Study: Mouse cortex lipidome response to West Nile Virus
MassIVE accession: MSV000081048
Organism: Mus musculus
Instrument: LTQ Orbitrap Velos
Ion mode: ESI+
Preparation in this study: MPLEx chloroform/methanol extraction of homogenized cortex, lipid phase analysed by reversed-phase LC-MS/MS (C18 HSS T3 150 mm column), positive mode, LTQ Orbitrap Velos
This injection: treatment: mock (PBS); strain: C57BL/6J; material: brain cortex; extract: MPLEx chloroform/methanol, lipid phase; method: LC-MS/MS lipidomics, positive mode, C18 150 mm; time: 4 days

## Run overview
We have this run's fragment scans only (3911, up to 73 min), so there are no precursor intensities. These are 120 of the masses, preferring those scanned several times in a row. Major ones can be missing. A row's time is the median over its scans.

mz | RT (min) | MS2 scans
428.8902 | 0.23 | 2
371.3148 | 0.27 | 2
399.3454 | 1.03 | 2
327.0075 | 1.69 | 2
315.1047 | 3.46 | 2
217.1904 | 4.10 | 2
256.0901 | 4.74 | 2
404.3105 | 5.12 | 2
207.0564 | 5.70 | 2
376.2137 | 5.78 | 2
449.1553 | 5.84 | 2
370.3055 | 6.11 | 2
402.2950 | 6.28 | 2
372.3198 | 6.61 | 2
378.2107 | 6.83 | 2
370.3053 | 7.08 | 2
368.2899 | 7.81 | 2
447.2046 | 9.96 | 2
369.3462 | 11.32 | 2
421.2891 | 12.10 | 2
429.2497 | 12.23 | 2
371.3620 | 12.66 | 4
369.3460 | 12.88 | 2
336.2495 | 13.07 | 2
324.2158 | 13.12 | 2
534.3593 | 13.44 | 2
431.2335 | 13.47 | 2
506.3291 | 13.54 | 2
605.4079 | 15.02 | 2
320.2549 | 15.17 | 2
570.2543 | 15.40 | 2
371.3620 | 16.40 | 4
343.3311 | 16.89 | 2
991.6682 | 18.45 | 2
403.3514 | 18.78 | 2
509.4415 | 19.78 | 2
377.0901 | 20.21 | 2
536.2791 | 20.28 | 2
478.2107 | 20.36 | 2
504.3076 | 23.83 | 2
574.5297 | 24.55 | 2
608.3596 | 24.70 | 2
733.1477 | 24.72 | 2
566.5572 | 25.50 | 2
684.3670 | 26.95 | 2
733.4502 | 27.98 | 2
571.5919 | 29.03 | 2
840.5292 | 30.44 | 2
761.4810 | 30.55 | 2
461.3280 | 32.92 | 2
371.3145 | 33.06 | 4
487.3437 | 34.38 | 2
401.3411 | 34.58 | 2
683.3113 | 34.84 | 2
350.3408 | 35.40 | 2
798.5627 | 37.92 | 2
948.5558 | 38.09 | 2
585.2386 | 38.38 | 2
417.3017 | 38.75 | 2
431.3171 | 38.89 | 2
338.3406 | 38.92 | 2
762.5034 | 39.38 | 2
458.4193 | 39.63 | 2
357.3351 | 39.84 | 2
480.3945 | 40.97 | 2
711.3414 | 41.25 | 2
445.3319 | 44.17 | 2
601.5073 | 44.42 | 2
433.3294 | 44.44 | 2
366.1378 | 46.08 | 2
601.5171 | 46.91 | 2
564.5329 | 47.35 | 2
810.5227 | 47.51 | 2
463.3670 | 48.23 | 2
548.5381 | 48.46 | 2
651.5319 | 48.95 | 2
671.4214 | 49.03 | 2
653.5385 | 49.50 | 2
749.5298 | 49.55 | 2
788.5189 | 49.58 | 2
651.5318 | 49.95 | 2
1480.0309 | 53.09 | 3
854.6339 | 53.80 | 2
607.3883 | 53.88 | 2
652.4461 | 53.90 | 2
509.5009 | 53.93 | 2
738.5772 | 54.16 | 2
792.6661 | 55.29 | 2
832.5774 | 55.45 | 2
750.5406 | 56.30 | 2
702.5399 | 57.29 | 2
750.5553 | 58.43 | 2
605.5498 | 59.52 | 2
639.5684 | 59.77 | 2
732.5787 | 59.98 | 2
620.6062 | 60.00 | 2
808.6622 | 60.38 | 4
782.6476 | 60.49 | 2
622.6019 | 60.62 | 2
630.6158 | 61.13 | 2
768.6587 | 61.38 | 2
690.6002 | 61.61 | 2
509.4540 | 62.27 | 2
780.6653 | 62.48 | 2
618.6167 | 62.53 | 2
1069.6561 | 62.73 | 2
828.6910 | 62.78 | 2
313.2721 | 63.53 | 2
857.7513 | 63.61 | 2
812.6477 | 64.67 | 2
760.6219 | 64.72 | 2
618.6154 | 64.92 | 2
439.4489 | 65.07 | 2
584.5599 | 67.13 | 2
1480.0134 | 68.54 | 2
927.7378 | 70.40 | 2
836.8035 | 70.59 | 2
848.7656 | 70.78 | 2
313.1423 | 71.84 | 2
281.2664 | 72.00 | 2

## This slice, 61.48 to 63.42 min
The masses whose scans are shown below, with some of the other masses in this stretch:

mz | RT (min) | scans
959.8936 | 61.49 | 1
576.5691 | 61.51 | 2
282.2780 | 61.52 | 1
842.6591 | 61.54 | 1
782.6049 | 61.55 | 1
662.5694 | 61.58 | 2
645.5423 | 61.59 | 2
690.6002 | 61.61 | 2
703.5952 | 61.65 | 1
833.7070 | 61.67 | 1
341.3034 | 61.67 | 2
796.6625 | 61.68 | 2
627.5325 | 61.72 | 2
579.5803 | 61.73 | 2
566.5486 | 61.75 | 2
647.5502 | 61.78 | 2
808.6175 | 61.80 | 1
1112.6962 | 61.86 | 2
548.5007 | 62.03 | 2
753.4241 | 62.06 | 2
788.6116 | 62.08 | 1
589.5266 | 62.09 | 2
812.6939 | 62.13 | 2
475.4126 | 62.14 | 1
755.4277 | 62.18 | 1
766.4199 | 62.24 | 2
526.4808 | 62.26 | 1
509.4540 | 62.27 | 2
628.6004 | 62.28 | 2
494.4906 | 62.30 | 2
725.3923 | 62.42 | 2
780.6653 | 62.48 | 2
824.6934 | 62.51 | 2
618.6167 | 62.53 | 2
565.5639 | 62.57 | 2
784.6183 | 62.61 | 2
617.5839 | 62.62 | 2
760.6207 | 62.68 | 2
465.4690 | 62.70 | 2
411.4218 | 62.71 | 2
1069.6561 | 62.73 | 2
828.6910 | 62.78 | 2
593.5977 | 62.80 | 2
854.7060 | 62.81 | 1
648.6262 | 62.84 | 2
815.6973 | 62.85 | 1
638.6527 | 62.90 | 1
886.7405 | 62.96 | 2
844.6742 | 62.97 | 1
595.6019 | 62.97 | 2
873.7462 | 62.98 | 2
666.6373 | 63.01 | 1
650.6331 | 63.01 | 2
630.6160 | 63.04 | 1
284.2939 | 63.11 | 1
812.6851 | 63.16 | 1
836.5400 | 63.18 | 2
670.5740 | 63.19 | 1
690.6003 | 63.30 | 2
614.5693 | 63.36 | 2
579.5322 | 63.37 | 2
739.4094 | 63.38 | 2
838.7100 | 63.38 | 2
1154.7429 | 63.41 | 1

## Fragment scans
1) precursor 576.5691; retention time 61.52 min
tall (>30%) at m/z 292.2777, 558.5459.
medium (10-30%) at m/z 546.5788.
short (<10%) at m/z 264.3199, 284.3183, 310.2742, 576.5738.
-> Likely inorganic or metal-containing ion.

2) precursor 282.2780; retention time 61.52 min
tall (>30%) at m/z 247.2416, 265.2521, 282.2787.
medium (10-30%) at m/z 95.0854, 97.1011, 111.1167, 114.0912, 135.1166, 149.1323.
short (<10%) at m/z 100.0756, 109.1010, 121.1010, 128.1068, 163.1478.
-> A weak lead: FA 18:1 amide, C18H35NO, [M+H]+.
Fragment ions: 95.0854: C7H11+ (C11H25NO lost); 97.1011: C7H13+ (C11H23NO lost); 100.0756: C5H10NO+ (C13H26 lost); 109.1010: C8H13+ (C10H23NO lost); 111.1167: C8H15+ (C10H21NO lost); 114.0912: C6H12NO+ (C12H24 lost); 121.1010: C9H13+; 128.1068: C7H14NO+ (C11H22 lost); 135.1166: C10H15+; 149.1323: C11H17+; 247.2416: C18H31+ (H2O + NH3 lost); 265.2521: C18H33O+ (NH3 lost); 282.2787: C18H36NO+ precursor

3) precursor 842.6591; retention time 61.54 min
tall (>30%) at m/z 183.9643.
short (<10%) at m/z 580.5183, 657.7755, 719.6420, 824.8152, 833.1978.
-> Tentative composition C48H93NO8P+.
Fragment ions: 183.9643: C2H3NO7P+

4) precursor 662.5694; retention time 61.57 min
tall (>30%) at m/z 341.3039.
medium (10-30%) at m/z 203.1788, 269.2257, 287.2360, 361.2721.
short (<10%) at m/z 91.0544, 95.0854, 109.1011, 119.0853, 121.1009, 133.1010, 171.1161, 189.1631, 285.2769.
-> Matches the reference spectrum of DG 18:0_20:4: C41H72O5, ion [M+NH4]+.
Fragment ions: 91.0544: C7H7+; 95.0854: C7H11+; 109.1011: C8H13+; 119.0853: C9H11+; 121.1009: C9H13+; 133.1010: C10H13+; 171.1161: C13H15+; 189.1631: C14H21+; 203.1788: C15H23+; 269.2257: C20H29+; 285.2769: C18H37O2+; 287.2360: C20H31O+; 341.3039: C21H41O3+; 361.2721: C23H37O3+

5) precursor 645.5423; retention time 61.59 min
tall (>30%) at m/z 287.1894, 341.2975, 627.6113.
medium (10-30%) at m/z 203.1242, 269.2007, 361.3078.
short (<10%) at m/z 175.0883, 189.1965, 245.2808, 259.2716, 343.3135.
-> Comes out with scan 4, and the two masses fit one molecule, C41H72O5, as [M+NH4]+ there and [M+H]+ here. That would make the ion C41H73O5+.

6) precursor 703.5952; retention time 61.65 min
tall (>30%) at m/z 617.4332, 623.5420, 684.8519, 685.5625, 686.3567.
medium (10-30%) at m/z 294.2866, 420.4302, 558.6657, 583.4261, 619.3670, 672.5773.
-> The ion is C43H79N2O5+. Another ion of the same compound would help confirm this.

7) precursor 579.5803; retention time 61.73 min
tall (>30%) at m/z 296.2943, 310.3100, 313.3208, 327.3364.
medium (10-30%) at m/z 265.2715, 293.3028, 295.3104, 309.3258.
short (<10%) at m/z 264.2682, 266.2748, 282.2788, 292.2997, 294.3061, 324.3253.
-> Likely N-[2-(heptadecanoylamino)ethyl]octadecanamide, CCCCCCCCCCCCCCCCCC(=O)NCCNC(=O)CCCCCCCCCCCCCCCC or a close isomer (C37H74N2O2, [M+H]+).
Fragment ions: 264.2682: C18H34N+; 282.2788: C18H36NO+; 292.2997: C20H38N+; 295.3104: C19H39N2+; 296.2943: C19H38NO+; 309.3258: C20H41N2+; 310.3100: C20H40NO+; 313.3208: C19H41N2O+; 324.3253: C21H42NO+; 327.3364: C20H43N2O+

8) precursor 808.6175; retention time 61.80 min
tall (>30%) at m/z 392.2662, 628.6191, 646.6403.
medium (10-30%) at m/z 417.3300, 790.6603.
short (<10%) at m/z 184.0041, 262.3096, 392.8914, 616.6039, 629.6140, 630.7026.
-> Tentative composition C47H87NO7P+.

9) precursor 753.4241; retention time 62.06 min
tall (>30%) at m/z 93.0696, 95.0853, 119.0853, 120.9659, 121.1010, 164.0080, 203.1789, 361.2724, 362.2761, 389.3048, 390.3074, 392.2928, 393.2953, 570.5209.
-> By mass alone: 121.1010 C9H13+, 119.0853 C9H11+, 95.0853 C7H11+, 93.0696 C7H9+. No formula scored well. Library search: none.

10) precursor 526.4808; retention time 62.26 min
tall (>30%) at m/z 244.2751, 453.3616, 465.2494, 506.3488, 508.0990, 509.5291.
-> Tentative composition C32H64NO4+. Another ion of the same compound would help confirm this. Some main peaks are unassigned, so the spectrum may be mixed.

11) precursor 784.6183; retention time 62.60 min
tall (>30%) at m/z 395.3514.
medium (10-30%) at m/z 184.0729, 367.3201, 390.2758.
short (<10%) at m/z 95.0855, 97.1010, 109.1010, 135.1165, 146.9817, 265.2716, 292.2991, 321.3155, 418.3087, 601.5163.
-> C45H87NO7P+; most likely C45H86NO7P as [M+H]+. No structure assigned. Class: Glycerophospholipids.
Fragment ions: 95.0855: C7H11+; 109.1010: C8H13+; 184.0729: C5H15NO4P+; 292.2991: C20H38N+; 321.3155: C22H41O+; 367.3201: C23H43O3+; 390.2758: C20H41NO4P+; 395.3514: C25H47O3+; 601.5163: C39H69O4+

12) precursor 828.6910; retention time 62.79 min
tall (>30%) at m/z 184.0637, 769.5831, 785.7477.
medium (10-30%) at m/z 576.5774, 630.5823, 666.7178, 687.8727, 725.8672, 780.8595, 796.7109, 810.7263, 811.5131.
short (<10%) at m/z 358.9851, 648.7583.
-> Tentative composition C47H95N3O6P+. This scan alone may not settle the call.

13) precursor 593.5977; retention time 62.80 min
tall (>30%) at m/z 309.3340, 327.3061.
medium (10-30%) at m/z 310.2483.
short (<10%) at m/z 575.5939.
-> The ion is C38H77N2O2+. This scan alone may not settle the call. Some main peaks are unassigned, so the spectrum may be mixed.

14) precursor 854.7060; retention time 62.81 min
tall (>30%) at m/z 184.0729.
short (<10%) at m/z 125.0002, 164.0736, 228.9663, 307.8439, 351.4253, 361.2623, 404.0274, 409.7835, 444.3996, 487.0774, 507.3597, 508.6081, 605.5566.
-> C49H97N3O6P+; most likely C49H93N2O6P as [M+NH4]+. No structure assigned.
Fragment ions: 125.0002: C2H6O4P+; 184.0729: C5H15NO4P+

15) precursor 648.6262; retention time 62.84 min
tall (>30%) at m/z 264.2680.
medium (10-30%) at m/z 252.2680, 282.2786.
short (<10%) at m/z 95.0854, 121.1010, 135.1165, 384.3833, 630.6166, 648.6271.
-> [M+H]+ of Cer 18:1;O2/24:1, C42H81NO3 (rule-based lipid annotation). Double-bond positions are not determined.
Fragment ions: 252.2680: C17H34N+; 264.2680: C18H34N+; 282.2786: C18H36NO+; 630.6166: C42H80NO2+ (H2O lost); 648.6271: C42H82NO3+ precursor

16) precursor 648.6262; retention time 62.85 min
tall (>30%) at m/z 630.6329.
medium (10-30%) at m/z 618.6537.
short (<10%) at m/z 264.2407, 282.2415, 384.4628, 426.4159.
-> The ion is C42H82NO3+. This scan alone may not settle the call. Some main peaks are unassigned, so the spectrum may be mixed.

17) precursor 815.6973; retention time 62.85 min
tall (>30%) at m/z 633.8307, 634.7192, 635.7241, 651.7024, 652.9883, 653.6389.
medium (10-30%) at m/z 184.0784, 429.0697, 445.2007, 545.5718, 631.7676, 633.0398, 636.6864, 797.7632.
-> Tentative composition C47H96N2O6P+.

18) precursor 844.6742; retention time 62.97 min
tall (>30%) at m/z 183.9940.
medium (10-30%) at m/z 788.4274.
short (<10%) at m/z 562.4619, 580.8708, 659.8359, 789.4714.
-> Tentative composition C48H95NO8P+.

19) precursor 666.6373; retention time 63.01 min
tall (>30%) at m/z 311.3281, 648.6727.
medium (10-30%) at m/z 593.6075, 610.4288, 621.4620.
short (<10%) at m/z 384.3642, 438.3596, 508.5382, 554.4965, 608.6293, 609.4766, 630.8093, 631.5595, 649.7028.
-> Tentative composition C42H84NO4+. Some main peaks are unassigned, so the spectrum may be mixed.

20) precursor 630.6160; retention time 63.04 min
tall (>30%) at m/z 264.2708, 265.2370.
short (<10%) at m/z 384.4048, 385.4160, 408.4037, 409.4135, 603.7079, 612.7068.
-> Tentative composition C42H80NO2+.

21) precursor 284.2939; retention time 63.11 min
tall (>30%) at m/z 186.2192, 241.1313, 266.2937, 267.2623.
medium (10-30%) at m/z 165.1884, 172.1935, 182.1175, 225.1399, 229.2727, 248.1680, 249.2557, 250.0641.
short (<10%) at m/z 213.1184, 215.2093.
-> Tentative composition C18H38NO+. Some main peaks are unassigned, so the spectrum may be mixed.

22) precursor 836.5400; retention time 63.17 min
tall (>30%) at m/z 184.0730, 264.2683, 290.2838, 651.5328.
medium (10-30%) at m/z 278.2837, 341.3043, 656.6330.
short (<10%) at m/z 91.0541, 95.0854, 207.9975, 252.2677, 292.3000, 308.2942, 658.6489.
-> phosphatidylserine; PS 40:6; C46H78NO10P; [M+H]+. Only the total of carbons and double bonds is known.
Fragment ions: 91.0541: C7H7+; 95.0854: C7H11+; 252.2677: C17H34N+; 264.2683: C18H34N+; 278.2837: C19H36N+; 290.2838: C20H36N+; 292.3000: C20H38N+; 308.2942: C20H38NO+; 341.3043: C21H41O3+

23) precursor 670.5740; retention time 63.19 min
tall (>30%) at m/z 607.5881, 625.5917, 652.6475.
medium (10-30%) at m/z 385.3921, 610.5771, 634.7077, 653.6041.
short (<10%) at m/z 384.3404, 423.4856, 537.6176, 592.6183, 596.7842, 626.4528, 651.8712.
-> Likely inorganic or metal-containing ion.

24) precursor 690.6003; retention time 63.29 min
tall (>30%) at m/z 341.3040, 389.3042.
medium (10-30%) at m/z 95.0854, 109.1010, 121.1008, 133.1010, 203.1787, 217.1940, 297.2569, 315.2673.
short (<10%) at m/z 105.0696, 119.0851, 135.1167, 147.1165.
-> Level 3: DG 18:0_22:4 | C43H76O5 | [M+NH4]+. Double-bond positions are not determined.
Fragment ions: 95.0854: C7H11+; 105.0696: C8H9+; 109.1010: C8H13+; 119.0851: C9H11+; 121.1008: C9H13+; 133.1010: C10H13+; 135.1167: C10H15+; 147.1165: C11H15+; 203.1787: C15H23+; 217.1940: C16H25+; 297.2569: C22H33+; 315.2673: C22H35O+; 341.3040: C21H41O3+; 389.3042: C25H41O3+

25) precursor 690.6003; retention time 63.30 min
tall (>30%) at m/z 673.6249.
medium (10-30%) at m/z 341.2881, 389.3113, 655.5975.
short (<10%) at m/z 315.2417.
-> The ion is C43H80NO5+. This scan alone may not settle the call. Some main peaks are unassigned, so the spectrum may be mixed.

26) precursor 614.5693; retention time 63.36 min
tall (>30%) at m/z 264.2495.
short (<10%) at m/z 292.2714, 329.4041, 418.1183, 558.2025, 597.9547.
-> Tentative composition C37H76NO5+. This scan alone may not settle the call. Some main peaks are unassigned, so the spectrum may be mixed.

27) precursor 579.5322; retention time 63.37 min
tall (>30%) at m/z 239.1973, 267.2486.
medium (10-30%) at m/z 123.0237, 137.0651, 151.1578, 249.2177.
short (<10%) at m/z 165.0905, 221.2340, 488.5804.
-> The ion is C37H71O4+. This scan alone may not settle the call.

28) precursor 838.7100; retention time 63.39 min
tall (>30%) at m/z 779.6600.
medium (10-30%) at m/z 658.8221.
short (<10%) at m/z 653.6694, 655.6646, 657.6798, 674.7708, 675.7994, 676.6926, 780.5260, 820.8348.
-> Probably HexCer 44:2;O2, C50H95NO8, as [M+H]+. This scan alone may not settle the call.
Fragment ions: 676.6926: C45H90NO2+ (C5H6O6 lost); 779.6600: C47H89NO7+•

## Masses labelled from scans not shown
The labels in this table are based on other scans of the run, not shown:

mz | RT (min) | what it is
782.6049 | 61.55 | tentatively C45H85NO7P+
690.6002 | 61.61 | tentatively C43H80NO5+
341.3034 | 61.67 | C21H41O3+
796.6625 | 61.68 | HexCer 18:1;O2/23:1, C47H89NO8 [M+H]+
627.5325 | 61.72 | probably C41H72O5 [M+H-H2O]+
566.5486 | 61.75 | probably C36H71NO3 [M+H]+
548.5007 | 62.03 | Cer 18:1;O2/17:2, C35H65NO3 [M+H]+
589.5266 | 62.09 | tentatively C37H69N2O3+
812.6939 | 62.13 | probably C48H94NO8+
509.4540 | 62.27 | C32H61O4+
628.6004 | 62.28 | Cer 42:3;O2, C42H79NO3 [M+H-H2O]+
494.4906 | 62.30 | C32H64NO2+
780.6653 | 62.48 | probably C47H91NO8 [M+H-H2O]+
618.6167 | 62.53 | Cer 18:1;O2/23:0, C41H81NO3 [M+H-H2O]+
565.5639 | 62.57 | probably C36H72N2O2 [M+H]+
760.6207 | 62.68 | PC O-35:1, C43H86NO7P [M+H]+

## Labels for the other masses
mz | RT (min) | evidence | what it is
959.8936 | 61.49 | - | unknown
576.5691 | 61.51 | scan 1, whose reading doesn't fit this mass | unknown
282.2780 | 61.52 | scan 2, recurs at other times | tentatively FA 18:1 amide, C18H35NO [M+H]+, usually a lab contaminant (perhaps background, or a peak's tail)
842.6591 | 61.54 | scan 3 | tentatively C48H93NO8P+
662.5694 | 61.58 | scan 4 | putatively DG 18:0_20:4, C41H72O5 [M+NH4]+
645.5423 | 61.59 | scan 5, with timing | probably [M+H]+ of the molecule that gives 662.5694 (putatively DG 18:0_20:4)
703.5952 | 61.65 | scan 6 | probably C43H79N2O5+
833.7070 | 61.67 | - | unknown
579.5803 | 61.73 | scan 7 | likely N-[2-(heptadecanoylamino)ethyl]octadecanamide or an isomer, C37H74N2O2 [M+H]+, usually a lab contaminant
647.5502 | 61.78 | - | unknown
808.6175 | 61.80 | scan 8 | tentatively C47H87NO7P+
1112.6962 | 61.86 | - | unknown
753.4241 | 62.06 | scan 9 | unknown
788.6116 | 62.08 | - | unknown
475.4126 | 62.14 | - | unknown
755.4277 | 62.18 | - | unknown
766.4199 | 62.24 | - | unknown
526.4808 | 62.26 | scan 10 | tentatively C32H64NO4+ (the spectrum may be mixed)
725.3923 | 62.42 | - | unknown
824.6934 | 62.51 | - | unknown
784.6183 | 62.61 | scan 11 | probably C45H86NO7P [M+H]+
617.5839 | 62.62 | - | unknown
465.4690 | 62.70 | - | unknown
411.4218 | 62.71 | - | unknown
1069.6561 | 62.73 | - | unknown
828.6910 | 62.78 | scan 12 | tentatively C47H95N3O6P+
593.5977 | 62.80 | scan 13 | probably C38H77N2O2+ (the spectrum may be mixed)
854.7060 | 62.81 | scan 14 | probably C49H93N2O6P [M+NH4]+
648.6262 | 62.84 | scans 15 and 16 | Cer 18:1;O2/24:1, C42H81NO3 [M+H]+
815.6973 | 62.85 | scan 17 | tentatively C47H96N2O6P+
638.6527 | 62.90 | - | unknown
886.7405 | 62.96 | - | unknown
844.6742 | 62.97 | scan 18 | tentatively C48H95NO8P+
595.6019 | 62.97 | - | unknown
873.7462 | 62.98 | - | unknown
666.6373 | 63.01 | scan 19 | tentatively C42H84NO4+ (the spectrum may be mixed)
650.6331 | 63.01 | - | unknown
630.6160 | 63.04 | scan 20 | tentatively C42H80NO2+
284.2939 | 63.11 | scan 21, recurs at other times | tentatively C18H38NO+ (the spectrum may be mixed) (perhaps background, or a peak's tail)
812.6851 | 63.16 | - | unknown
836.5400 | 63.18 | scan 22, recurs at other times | PS 40:6, C46H78NO10P [M+H]+ (perhaps background, or a peak's tail)
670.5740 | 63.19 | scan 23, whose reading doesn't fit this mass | unknown
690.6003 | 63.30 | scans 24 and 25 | DG 18:0_22:4, C43H76O5 [M+NH4]+
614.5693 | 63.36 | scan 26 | tentatively C37H76NO5+ (the spectrum may be mixed)
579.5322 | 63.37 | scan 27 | probably C37H71O4+
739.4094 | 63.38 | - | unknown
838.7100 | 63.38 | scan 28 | likely HexCer 44:2;O2, C50H95NO8 [M+H]+
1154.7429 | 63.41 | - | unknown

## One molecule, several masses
- At 61.58 min, 2 masses probably come from one molecule, putatively DG 18:0_20:4 (C41H72O5): 662.5694 [M+NH4]+ and 645.5423 [M+H]+.